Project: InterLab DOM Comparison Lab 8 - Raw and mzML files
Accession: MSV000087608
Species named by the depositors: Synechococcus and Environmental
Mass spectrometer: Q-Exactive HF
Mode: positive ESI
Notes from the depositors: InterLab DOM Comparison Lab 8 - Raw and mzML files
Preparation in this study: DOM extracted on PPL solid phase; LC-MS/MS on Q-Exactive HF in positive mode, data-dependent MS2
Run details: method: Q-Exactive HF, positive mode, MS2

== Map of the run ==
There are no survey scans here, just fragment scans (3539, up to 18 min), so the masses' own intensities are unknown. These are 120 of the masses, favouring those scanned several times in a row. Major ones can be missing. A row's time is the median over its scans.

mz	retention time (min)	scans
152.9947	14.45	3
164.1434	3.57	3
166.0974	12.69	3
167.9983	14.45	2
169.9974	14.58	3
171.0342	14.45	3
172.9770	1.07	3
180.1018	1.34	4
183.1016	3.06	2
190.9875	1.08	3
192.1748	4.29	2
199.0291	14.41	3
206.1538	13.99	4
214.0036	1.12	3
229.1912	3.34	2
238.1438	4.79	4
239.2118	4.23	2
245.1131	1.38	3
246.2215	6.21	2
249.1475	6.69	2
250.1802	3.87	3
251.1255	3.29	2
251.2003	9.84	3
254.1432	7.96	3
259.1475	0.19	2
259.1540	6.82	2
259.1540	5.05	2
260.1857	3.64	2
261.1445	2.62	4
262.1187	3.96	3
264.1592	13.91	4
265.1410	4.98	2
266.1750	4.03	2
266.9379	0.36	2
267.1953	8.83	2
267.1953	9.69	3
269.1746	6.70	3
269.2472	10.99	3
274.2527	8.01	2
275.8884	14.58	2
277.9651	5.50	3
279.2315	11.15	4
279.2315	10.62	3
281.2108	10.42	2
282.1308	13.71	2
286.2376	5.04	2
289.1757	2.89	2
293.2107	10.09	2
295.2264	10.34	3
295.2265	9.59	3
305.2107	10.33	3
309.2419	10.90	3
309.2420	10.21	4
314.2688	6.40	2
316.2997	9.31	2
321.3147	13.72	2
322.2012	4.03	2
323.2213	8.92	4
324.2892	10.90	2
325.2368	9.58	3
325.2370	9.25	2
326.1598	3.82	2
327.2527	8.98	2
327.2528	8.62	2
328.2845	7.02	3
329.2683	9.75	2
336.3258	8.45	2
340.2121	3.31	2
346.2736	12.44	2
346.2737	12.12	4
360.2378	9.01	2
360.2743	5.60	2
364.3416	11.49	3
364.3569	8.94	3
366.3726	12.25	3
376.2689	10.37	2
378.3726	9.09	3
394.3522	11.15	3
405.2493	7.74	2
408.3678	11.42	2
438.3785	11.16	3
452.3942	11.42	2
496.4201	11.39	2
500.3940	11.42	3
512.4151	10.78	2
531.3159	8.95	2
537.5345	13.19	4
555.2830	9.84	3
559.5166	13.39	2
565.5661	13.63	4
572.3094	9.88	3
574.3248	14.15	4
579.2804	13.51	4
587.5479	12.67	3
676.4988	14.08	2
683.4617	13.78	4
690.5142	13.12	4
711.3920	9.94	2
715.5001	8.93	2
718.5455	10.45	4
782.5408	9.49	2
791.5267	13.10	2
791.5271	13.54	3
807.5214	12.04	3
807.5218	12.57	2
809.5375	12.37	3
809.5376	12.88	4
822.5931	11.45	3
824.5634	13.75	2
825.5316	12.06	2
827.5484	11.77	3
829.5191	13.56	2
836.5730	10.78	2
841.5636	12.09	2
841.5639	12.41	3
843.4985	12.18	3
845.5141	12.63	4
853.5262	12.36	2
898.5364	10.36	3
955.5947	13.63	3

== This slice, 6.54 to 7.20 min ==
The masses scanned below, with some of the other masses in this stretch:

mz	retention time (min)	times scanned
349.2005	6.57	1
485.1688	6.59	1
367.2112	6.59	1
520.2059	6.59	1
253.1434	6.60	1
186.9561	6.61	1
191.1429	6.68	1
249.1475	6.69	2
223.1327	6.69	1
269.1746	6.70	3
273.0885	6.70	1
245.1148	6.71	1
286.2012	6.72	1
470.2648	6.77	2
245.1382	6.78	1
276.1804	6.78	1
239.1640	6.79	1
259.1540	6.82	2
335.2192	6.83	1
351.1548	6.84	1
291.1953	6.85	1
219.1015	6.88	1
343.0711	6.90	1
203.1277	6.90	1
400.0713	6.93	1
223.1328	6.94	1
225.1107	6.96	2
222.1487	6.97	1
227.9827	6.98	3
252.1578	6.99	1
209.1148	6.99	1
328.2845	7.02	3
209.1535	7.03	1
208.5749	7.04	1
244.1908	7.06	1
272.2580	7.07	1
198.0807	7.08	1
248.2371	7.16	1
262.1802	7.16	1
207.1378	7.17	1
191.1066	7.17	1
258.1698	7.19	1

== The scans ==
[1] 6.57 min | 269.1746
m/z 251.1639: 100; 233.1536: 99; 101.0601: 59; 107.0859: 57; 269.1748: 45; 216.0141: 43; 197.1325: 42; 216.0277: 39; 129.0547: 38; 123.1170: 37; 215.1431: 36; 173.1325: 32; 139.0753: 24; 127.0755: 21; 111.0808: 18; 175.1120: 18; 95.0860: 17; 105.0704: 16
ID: Ion formula C15H25O4+; adduct and structure open.
Fragment ions: 269.1748: C15H25O4+ (precursor); 251.1639: C15H23O3+; 233.1536: C15H21O2+; 215.1431: C15H19O+; 197.1325: C15H17+; 175.1120: C12H15O+; 173.1325: C13H17+; 139.0753: C8H11O2+; 129.0547: C6H9O3+; 127.0755: C7H11O2+; 123.1170: C9H15+; 111.0808: C7H11O+; 107.0859: C8H11+; 105.0704: C8H9+; 101.0601: C5H9O2+; 95.0860: C7H11+

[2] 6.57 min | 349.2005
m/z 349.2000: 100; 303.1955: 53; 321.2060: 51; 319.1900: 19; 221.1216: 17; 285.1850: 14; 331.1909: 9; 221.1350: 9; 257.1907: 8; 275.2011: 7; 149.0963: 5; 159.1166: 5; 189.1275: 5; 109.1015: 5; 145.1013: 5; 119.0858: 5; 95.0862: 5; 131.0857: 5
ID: Ion formula C20H29O5+; adduct and structure open.
Fragment ions: 349.2000: C20H29O5+ (precursor); 331.1909: C20H27O4+; 321.2060: C19H29O4+; 319.1900: C19H27O4+; 303.1955: C19H27O3+; 285.1850: C19H25O2+; 275.2011: C18H27O2+; 257.1907: C18H25O+; 189.1275: C13H17O+; 159.1166: C12H15+; 149.0963: C10H13O+; 145.1013: C11H13+; 131.0857: C10H11+; 119.0858: C9H11+; 109.1015: C8H13+; 95.0862: C7H11+

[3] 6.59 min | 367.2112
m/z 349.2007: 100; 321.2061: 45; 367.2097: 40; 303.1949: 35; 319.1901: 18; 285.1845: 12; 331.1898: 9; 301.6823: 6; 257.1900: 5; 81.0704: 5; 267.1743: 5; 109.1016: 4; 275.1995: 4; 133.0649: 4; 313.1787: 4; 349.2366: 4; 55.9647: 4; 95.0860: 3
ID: Likely formula C20H30O6 ([M+H]+, ion C20H31O6+).
Fragment ions: 367.2097: C20H31O6+ (precursor); 349.2007: C20H29O5+; 321.2061: C19H29O4+; 319.1901: C19H27O4+; 267.1743: C19H23O+; 257.1900: C18H25O+; 133.0649: C9H9O+; 109.1016: C8H13+; 81.0704: C6H9+

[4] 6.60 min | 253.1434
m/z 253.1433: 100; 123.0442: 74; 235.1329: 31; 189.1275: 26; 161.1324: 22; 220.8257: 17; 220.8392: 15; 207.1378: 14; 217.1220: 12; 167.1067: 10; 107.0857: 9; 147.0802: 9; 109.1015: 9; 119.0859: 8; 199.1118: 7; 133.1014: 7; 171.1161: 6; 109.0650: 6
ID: Likely formula C14H20O4 ([M+H]+, ion C14H21O4+).
Fragment ions: 253.1433: C14H21O4+ (precursor); 235.1329: C14H19O3+; 217.1220: C14H17O2+; 207.1378: C13H19O2+; 199.1118: C14H15O+; 189.1275: C13H17O+; 167.1067: C10H15O2+; 161.1324: C12H17+; 147.0802: C10H11O+; 133.1014: C10H13+; 123.0442: C7H7O2+; 119.0859: C9H11+; 109.1015: C8H13+; 109.0650: C7H9O+; 107.0857: C8H11+

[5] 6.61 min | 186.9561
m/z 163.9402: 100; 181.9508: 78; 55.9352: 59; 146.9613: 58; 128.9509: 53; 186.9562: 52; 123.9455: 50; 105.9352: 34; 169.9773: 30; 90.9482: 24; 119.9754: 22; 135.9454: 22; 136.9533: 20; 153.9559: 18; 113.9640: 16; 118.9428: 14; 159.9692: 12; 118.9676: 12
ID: Reads as inorganic or metal-containing ion.

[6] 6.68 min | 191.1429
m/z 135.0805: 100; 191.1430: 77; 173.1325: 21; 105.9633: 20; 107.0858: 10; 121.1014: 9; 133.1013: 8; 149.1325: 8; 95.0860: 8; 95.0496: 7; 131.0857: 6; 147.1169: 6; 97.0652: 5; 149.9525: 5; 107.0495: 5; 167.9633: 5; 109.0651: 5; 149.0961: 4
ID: Ion formula C13H19O+; adduct and structure open.
Fragment ions: 191.1430: C13H19O+ (precursor); 173.1325: C13H17+; 149.1325: C11H17+; 149.0961: C10H13O+; 147.1169: C11H15+; 135.0805: C9H11O+; 133.1013: C10H13+; 131.0857: C10H11+; 121.1014: C9H13+; 109.0651: C7H9O+; 107.0858: C8H11+; 107.0495: C7H7O+; 97.0652: C6H9O+; 95.0860: C7H11+; 95.0496: C6H7O+
Structure candidates, most likely first: 13% 4-(2,6,6-trimethylcyclohex-2-en-1-ylidene)but-3-en-2-one, CC(=O)C=C=C1C(C)=CCCC1(C)C as [M+H]+; 6% hydroxy-beta-ionone, CC(=O)C=CC1=C(C)CC(O)CC1(C)C as [M+H-H2O]+; 81% not listed

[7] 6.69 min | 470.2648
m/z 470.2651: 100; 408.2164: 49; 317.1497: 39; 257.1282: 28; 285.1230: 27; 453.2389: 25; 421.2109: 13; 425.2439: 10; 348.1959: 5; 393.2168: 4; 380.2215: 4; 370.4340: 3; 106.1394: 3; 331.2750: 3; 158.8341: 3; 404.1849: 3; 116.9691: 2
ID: Ion formula C26H36N3O5+; adduct and structure open.
Fragment ions: 470.2651: C26H36N3O5+ (precursor); 453.2389: C26H33N2O5+; 425.2439: C25H33N2O4+; 408.2164: C25H30NO4+; 393.2168: C24H29N2O3+; 348.1959: C23H26NO2+; 317.1497: C17H21N2O4+; 285.1230: C16H17N2O3+; 257.1282: C15H17N2O2+

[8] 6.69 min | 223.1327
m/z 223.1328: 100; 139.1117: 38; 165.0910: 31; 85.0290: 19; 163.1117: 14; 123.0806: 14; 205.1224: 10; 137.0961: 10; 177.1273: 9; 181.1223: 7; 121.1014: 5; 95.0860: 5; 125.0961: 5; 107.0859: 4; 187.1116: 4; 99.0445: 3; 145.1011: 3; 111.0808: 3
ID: Ion formula C13H19O3+; adduct and structure open.
Fragment ions: 223.1328: C13H19O3+ (precursor); 205.1224: C13H17O2+; 187.1116: C13H15O+; 181.1223: C11H17O2+; 177.1273: C12H17O+; 165.0910: C10H13O2+; 163.1117: C11H15O+; 145.1011: C11H13+; 139.1117: C9H15O+; 137.0961: C9H13O+; 125.0961: C8H13O+; 123.0806: C8H11O+; 121.1014: C9H13+; 111.0808: C7H11O+; 107.0859: C8H11+; 99.0445: C5H7O2+; 95.0860: C7H11+; 85.0290: C4H5O2+

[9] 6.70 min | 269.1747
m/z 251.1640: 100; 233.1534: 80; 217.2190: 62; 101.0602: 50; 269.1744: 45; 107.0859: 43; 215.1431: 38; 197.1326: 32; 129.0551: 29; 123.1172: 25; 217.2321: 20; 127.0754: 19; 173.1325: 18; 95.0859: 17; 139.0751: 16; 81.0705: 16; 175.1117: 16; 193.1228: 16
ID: Ion formula C15H25O4+; adduct and structure open.
Fragment ions: 269.1744: C15H25O4+ (precursor); 251.1640: C15H23O3+; 233.1534: C15H21O2+; 215.1431: C15H19O+; 197.1326: C15H17+; 193.1228: C12H17O2+; 175.1117: C12H15O+; 173.1325: C13H17+; 139.0751: C8H11O2+; 129.0551: C6H9O3+; 127.0754: C7H11O2+; 123.1172: C9H15+; 107.0859: C8H11+; 101.0602: C5H9O2+; 95.0859: C7H11+; 81.0705: C6H9+

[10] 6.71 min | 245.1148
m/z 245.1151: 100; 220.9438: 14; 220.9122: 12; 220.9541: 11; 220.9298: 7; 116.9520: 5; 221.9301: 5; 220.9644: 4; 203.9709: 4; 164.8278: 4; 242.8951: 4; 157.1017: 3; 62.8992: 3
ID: Ion formula C13H18NaO3+; adduct and structure open. Another ion of the same compound would help confirm this.

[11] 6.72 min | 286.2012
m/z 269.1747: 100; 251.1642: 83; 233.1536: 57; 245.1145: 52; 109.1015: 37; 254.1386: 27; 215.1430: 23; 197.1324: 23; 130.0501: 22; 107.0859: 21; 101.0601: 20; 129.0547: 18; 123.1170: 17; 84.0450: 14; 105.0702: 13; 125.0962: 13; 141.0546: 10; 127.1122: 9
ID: Ion formula C15H28NO4+; adduct and structure open.
Fragment ions: 269.1747: C15H25O4+; 251.1642: C15H23O3+; 233.1536: C15H21O2+; 215.1430: C15H19O+; 197.1324: C15H17+; 141.0546: C7H9O3+; 129.0547: C6H9O3+; 127.1122: C8H15O+; 125.0962: C8H13O+; 123.1170: C9H15+; 109.1015: C8H13+; 107.0859: C8H11+; 105.0702: C8H9+; 101.0601: C5H9O2+

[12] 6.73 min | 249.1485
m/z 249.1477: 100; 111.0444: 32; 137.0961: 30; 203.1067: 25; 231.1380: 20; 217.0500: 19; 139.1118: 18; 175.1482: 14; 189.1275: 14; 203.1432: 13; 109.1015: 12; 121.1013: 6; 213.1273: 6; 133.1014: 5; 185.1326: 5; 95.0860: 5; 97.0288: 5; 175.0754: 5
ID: Ion formula C15H21O3+; adduct and structure open.
Fragment ions: 249.1477: C15H21O3+ (precursor); 231.1380: C15H19O2+; 213.1273: C15H17O+; 203.1432: C14H19O+; 203.1067: C13H15O2+; 189.1275: C13H17O+; 185.1326: C14H17+; 175.1482: C13H19+; 175.0754: C11H11O2+; 139.1118: C9H15O+; 137.0961: C9H13O+; 133.1014: C10H13+; 121.1013: C9H13+; 111.0444: C6H7O2+; 109.1015: C8H13+; 97.0288: C5H5O2+; 95.0860: C7H11+

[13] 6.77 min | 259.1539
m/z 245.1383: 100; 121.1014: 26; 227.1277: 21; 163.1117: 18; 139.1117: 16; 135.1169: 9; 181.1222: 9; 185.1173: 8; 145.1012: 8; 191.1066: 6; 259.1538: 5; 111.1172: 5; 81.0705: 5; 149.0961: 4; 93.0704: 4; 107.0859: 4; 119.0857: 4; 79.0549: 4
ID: Ion formula C13H23O5+; adduct and structure open.
Fragment ions: 259.1538: C13H23O5+ (precursor); 245.1383: C12H21O5+; 227.1277: C12H19O4+; 191.1066: C12H15O2+; 185.1173: C10H17O3+; 181.1222: C11H17O2+; 163.1117: C11H15O+; 145.1012: C11H13+; 139.1117: C9H15O+; 135.1169: C10H15+; 121.1014: C9H13+; 111.1172: C8H15+; 81.0705: C6H9+

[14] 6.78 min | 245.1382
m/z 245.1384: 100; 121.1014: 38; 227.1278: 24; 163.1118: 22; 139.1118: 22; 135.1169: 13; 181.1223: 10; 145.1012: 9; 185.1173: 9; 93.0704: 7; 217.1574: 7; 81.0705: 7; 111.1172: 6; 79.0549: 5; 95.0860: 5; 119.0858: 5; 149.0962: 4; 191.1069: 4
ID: Ion formula C12H21O5+; adduct and structure open.
Fragment ions: 245.1384: C12H21O5+ (precursor); 227.1278: C12H19O4+; 191.1069: C12H15O2+; 185.1173: C10H17O3+; 181.1223: C11H17O2+; 163.1118: C11H15O+; 149.0962: C10H13O+; 145.1012: C11H13+; 139.1118: C9H15O+; 135.1169: C10H15+; 121.1014: C9H13+; 119.0858: C9H11+; 111.1172: C8H15+; 95.0860: C7H11+; 93.0704: C7H9+; 81.0705: C6H9+; 79.0549: C6H7+

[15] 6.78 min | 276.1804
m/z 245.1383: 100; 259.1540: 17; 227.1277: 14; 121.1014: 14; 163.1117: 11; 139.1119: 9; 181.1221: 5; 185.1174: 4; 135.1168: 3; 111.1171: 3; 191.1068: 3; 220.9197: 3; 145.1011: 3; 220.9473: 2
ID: Ion formula C13H26NO5+; adduct and structure open.
Fragment ions: 259.1540: C13H23O5+; 245.1383: C12H21O5+; 227.1277: C12H19O4+; 181.1221: C11H17O2+; 163.1117: C11H15O+; 139.1119: C9H15O+; 121.1014: C9H13+

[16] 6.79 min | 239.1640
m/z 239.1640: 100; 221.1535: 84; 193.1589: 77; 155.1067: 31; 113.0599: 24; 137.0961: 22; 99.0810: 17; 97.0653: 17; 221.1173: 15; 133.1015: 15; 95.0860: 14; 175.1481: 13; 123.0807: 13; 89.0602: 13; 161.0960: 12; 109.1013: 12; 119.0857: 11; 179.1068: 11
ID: Ion formula C14H23O3+; adduct and structure open.
Fragment ions: 239.1640: C14H23O3+ (precursor); 221.1535: C14H21O2+; 193.1589: C13H21O+; 179.1068: C11H15O2+; 175.1481: C13H19+; 161.0960: C11H13O+; 155.1067: C9H15O2+; 137.0961: C9H13O+; 133.1015: C10H13+; 123.0807: C8H11O+; 119.0857: C9H11+; 113.0599: C6H9O2+; 109.1013: C8H13+; 99.0810: C6H11O+; 97.0653: C6H9O+; 95.0860: C7H11+

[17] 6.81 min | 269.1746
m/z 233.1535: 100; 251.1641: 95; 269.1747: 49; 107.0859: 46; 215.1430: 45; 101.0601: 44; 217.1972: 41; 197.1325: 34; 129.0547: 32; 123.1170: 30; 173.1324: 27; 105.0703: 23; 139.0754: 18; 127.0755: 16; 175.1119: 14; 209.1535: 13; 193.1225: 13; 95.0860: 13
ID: Ion formula C15H25O4+; adduct and structure open.
Fragment ions: 269.1747: C15H25O4+ (precursor); 251.1641: C15H23O3+; 233.1535: C15H21O2+; 215.1430: C15H19O+; 209.1535: C13H21O2+; 197.1325: C15H17+; 193.1225: C12H17O2+; 175.1119: C12H15O+; 173.1324: C13H17+; 139.0754: C8H11O2+; 129.0547: C6H9O3+; 127.0755: C7H11O2+; 123.1170: C9H15+; 107.0859: C8H11+; 105.0703: C8H9+; 101.0601: C5H9O2+; 95.0860: C7H11+

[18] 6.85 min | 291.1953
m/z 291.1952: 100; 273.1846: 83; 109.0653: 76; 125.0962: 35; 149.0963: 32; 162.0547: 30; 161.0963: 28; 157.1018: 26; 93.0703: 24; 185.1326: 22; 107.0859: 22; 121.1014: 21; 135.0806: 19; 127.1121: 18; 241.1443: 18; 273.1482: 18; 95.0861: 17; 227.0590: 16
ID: Ion formula C18H27O3+; adduct and structure open.
Fragment ions: 291.1952: C18H27O3+ (precursor); 273.1846: C18H25O2+; 185.1326: C14H17+; 161.0963: C11H13O+; 157.1018: C12H13+; 149.0963: C10H13O+; 135.0806: C9H11O+; 127.1121: C8H15O+; 125.0962: C8H13O+; 121.1014: C9H13+; 109.0653: C7H9O+; 107.0859: C8H11+; 95.0861: C7H11+; 93.0703: C7H9+

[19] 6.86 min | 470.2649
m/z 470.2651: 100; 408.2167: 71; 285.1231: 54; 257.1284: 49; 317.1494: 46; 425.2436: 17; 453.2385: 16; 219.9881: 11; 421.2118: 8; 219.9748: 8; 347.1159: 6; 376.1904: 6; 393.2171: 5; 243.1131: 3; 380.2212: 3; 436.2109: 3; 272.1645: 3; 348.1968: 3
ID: Ion formula C26H36N3O5+; adduct and structure open.
Fragment ions: 470.2651: C26H36N3O5+ (precursor); 453.2385: C26H33N2O5+; 425.2436: C25H33N2O4+; 421.2118: C25H29N2O4+; 408.2167: C25H30NO4+; 393.2171: C24H29N2O3+; 376.1904: C24H26NO3+; 348.1968: C23H26NO2+; 317.1494: C17H21N2O4+; 285.1231: C16H17N2O3+; 272.1645: C17H22NO2+; 257.1284: C15H17N2O2+; 243.1131: C14H15N2O2+

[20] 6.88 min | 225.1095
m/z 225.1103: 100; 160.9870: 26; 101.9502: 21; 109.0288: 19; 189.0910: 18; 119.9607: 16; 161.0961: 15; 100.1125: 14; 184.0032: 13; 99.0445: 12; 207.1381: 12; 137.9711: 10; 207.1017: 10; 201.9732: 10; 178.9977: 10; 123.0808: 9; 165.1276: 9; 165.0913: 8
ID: Ion formula C10H18NaO4+; adduct and structure open. Another ion of the same compound would help confirm this.

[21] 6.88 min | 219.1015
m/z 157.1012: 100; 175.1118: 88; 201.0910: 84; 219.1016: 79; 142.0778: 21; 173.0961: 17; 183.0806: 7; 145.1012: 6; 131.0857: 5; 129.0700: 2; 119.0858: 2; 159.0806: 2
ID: Ion formula C13H15O3+; adduct and structure open.
Fragment ions: 219.1016: C13H15O3+ (precursor); 201.0910: C13H13O2+; 183.0806: C13H11O+; 175.1118: C12H15O+; 173.0961: C12H13O+; 157.1012: C12H13+; 145.1012: C11H13+; 142.0778: C11H10+•; 131.0857: C10H11+

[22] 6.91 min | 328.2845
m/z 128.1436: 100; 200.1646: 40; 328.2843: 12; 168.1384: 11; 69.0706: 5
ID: Ion formula C19H38NO3+; adduct and structure open.
Fragment ions: 328.2843: C19H38NO3+ (precursor); 200.1646: C11H22NO2+; 168.1384: C10H18NO+; 128.1436: C8H18N+; 69.0706: C5H9+

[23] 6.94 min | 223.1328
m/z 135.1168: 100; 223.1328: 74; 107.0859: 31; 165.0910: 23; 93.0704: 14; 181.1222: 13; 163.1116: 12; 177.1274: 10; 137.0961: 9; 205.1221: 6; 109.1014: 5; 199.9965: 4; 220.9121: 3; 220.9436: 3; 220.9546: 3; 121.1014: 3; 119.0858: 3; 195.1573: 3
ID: Likely formula C13H18O3 ([M+H]+, ion C13H19O3+).
Fragment ions: 223.1328: C13H19O3+ (precursor); 205.1221: C13H17O2+; 181.1222: C11H17O2+; 177.1274: C12H17O+; 165.0910: C10H13O2+; 163.1116: C11H15O+; 137.0961: C9H13O+; 135.1168: C10H15+; 109.1014: C8H13+; 107.0859: C8H11+; 93.0704: C7H9+

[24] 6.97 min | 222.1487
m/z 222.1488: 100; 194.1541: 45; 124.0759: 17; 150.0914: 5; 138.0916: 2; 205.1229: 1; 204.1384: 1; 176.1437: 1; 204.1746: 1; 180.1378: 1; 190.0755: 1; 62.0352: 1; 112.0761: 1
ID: Ion formula C13H20NO2+; adduct and structure open.
Fragment ions: 222.1488: C13H20NO2+ (precursor); 194.1541: C12H20NO+; 150.0914: C9H12NO+; 138.0916: C8H12NO+; 124.0759: C7H10NO+

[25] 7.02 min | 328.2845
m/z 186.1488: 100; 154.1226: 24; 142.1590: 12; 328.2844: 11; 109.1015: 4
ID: Tentative composition C19H38NO3+.
Fragment ions: 328.2844: C19H38NO3+ (precursor); 186.1488: C10H20NO2+; 154.1226: C9H16NO+; 142.1590: C9H20N+; 109.1015: C8H13+

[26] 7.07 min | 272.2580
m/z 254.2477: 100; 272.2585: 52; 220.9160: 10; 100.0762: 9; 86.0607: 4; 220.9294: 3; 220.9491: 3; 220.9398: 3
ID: Likely formula C16H33NO2 ([M+H]+, ion C16H34NO2+).
Fragment ions: 272.2585: C16H34NO2+ (precursor); 254.2477: C16H32NO+; 100.0762: C5H10NO+; 86.0607: C4H8NO+
Structure candidates for C16H33NO2 [M+H]+, most likely first: 11% CCCCCCCCCCCCN1CCOC(O)C1 (in silico); 89% not listed

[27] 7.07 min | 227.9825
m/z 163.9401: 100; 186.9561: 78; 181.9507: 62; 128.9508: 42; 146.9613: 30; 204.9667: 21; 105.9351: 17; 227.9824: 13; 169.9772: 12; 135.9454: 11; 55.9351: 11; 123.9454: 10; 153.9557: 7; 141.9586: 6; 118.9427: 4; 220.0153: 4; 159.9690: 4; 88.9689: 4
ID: Reads as inorganic or metal-containing ion.

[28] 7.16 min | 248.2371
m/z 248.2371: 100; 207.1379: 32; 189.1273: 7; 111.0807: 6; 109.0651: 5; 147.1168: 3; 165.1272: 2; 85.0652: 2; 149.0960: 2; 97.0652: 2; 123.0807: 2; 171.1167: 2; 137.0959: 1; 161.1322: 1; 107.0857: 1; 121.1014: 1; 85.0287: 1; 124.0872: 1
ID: No annotation.

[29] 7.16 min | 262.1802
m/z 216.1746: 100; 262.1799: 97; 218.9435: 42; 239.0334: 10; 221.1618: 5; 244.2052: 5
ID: Likely formula C16H23NO2 ([M+H]+, ion C16H24NO2+).
Fragment ions: 262.1799: C16H24NO2+ (precursor); 216.1746: C15H22N+

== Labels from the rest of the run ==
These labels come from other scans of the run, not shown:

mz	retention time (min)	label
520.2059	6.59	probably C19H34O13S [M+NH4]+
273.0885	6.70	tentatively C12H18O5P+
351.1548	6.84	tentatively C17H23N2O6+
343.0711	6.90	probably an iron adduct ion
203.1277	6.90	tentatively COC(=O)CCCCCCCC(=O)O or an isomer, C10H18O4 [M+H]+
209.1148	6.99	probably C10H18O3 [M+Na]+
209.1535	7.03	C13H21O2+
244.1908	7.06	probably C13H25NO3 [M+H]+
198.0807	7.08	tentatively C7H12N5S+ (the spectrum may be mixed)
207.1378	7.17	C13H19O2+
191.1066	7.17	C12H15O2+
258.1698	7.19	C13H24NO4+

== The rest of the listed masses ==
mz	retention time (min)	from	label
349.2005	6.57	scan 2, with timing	probably [M+H-H2O]+ of the molecule that gives 367.2112 (C20H30O6)
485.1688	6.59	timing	probably [M+H-H2O]+ of the molecule that gives 520.2059 (C19H34O13S)
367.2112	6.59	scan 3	probably C20H30O6 [M+H]+
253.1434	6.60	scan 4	probably C14H20O4 [M+H]+
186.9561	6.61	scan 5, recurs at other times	probably an inorganic or metal-containing ion (perhaps background, or a peak's tail)
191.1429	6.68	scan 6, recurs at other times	C13H19O+ (perhaps background, or a peak's tail)
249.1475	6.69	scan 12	C15H21O3+
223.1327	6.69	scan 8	C13H19O3+
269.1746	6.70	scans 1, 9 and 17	C15H25O4+
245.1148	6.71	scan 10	probably C13H18NaO3+
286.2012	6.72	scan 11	C15H28NO4+
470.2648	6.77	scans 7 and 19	C26H36N3O5+
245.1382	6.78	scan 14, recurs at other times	C12H21O5+ (perhaps background, or a peak's tail)
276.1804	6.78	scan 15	C13H26NO5+
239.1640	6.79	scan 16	C14H23O3+
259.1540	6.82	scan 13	C13H23O5+
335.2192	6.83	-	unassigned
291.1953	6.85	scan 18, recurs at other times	C18H27O3+ (perhaps background, or a peak's tail)
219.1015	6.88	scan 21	C13H15O3+
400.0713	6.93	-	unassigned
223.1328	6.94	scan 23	probably C13H18O3 [M+H]+
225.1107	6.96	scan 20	probably C10H18NaO4+
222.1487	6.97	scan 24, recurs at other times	C13H20NO2+ (perhaps background, or a peak's tail)
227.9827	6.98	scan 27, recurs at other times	probably an inorganic or metal-containing ion (perhaps background, or a peak's tail)
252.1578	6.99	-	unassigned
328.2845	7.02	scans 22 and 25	C19H38NO3+
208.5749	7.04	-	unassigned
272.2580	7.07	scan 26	probably C16H33NO2 [M+H]+
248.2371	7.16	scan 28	unassigned
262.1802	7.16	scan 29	probably C16H23NO2 [M+H]+

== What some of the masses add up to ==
- At 6.59 min, 2 masses probably come from one molecule, C20H30O6: 367.2112 [M+H]+ and 349.2005 [M+H-H2O]+.
- At 6.59 min, 2 masses probably come from one molecule, C19H34O13S: 520.2059 [M+NH4]+ and 485.1688 [M+H-H2O]+.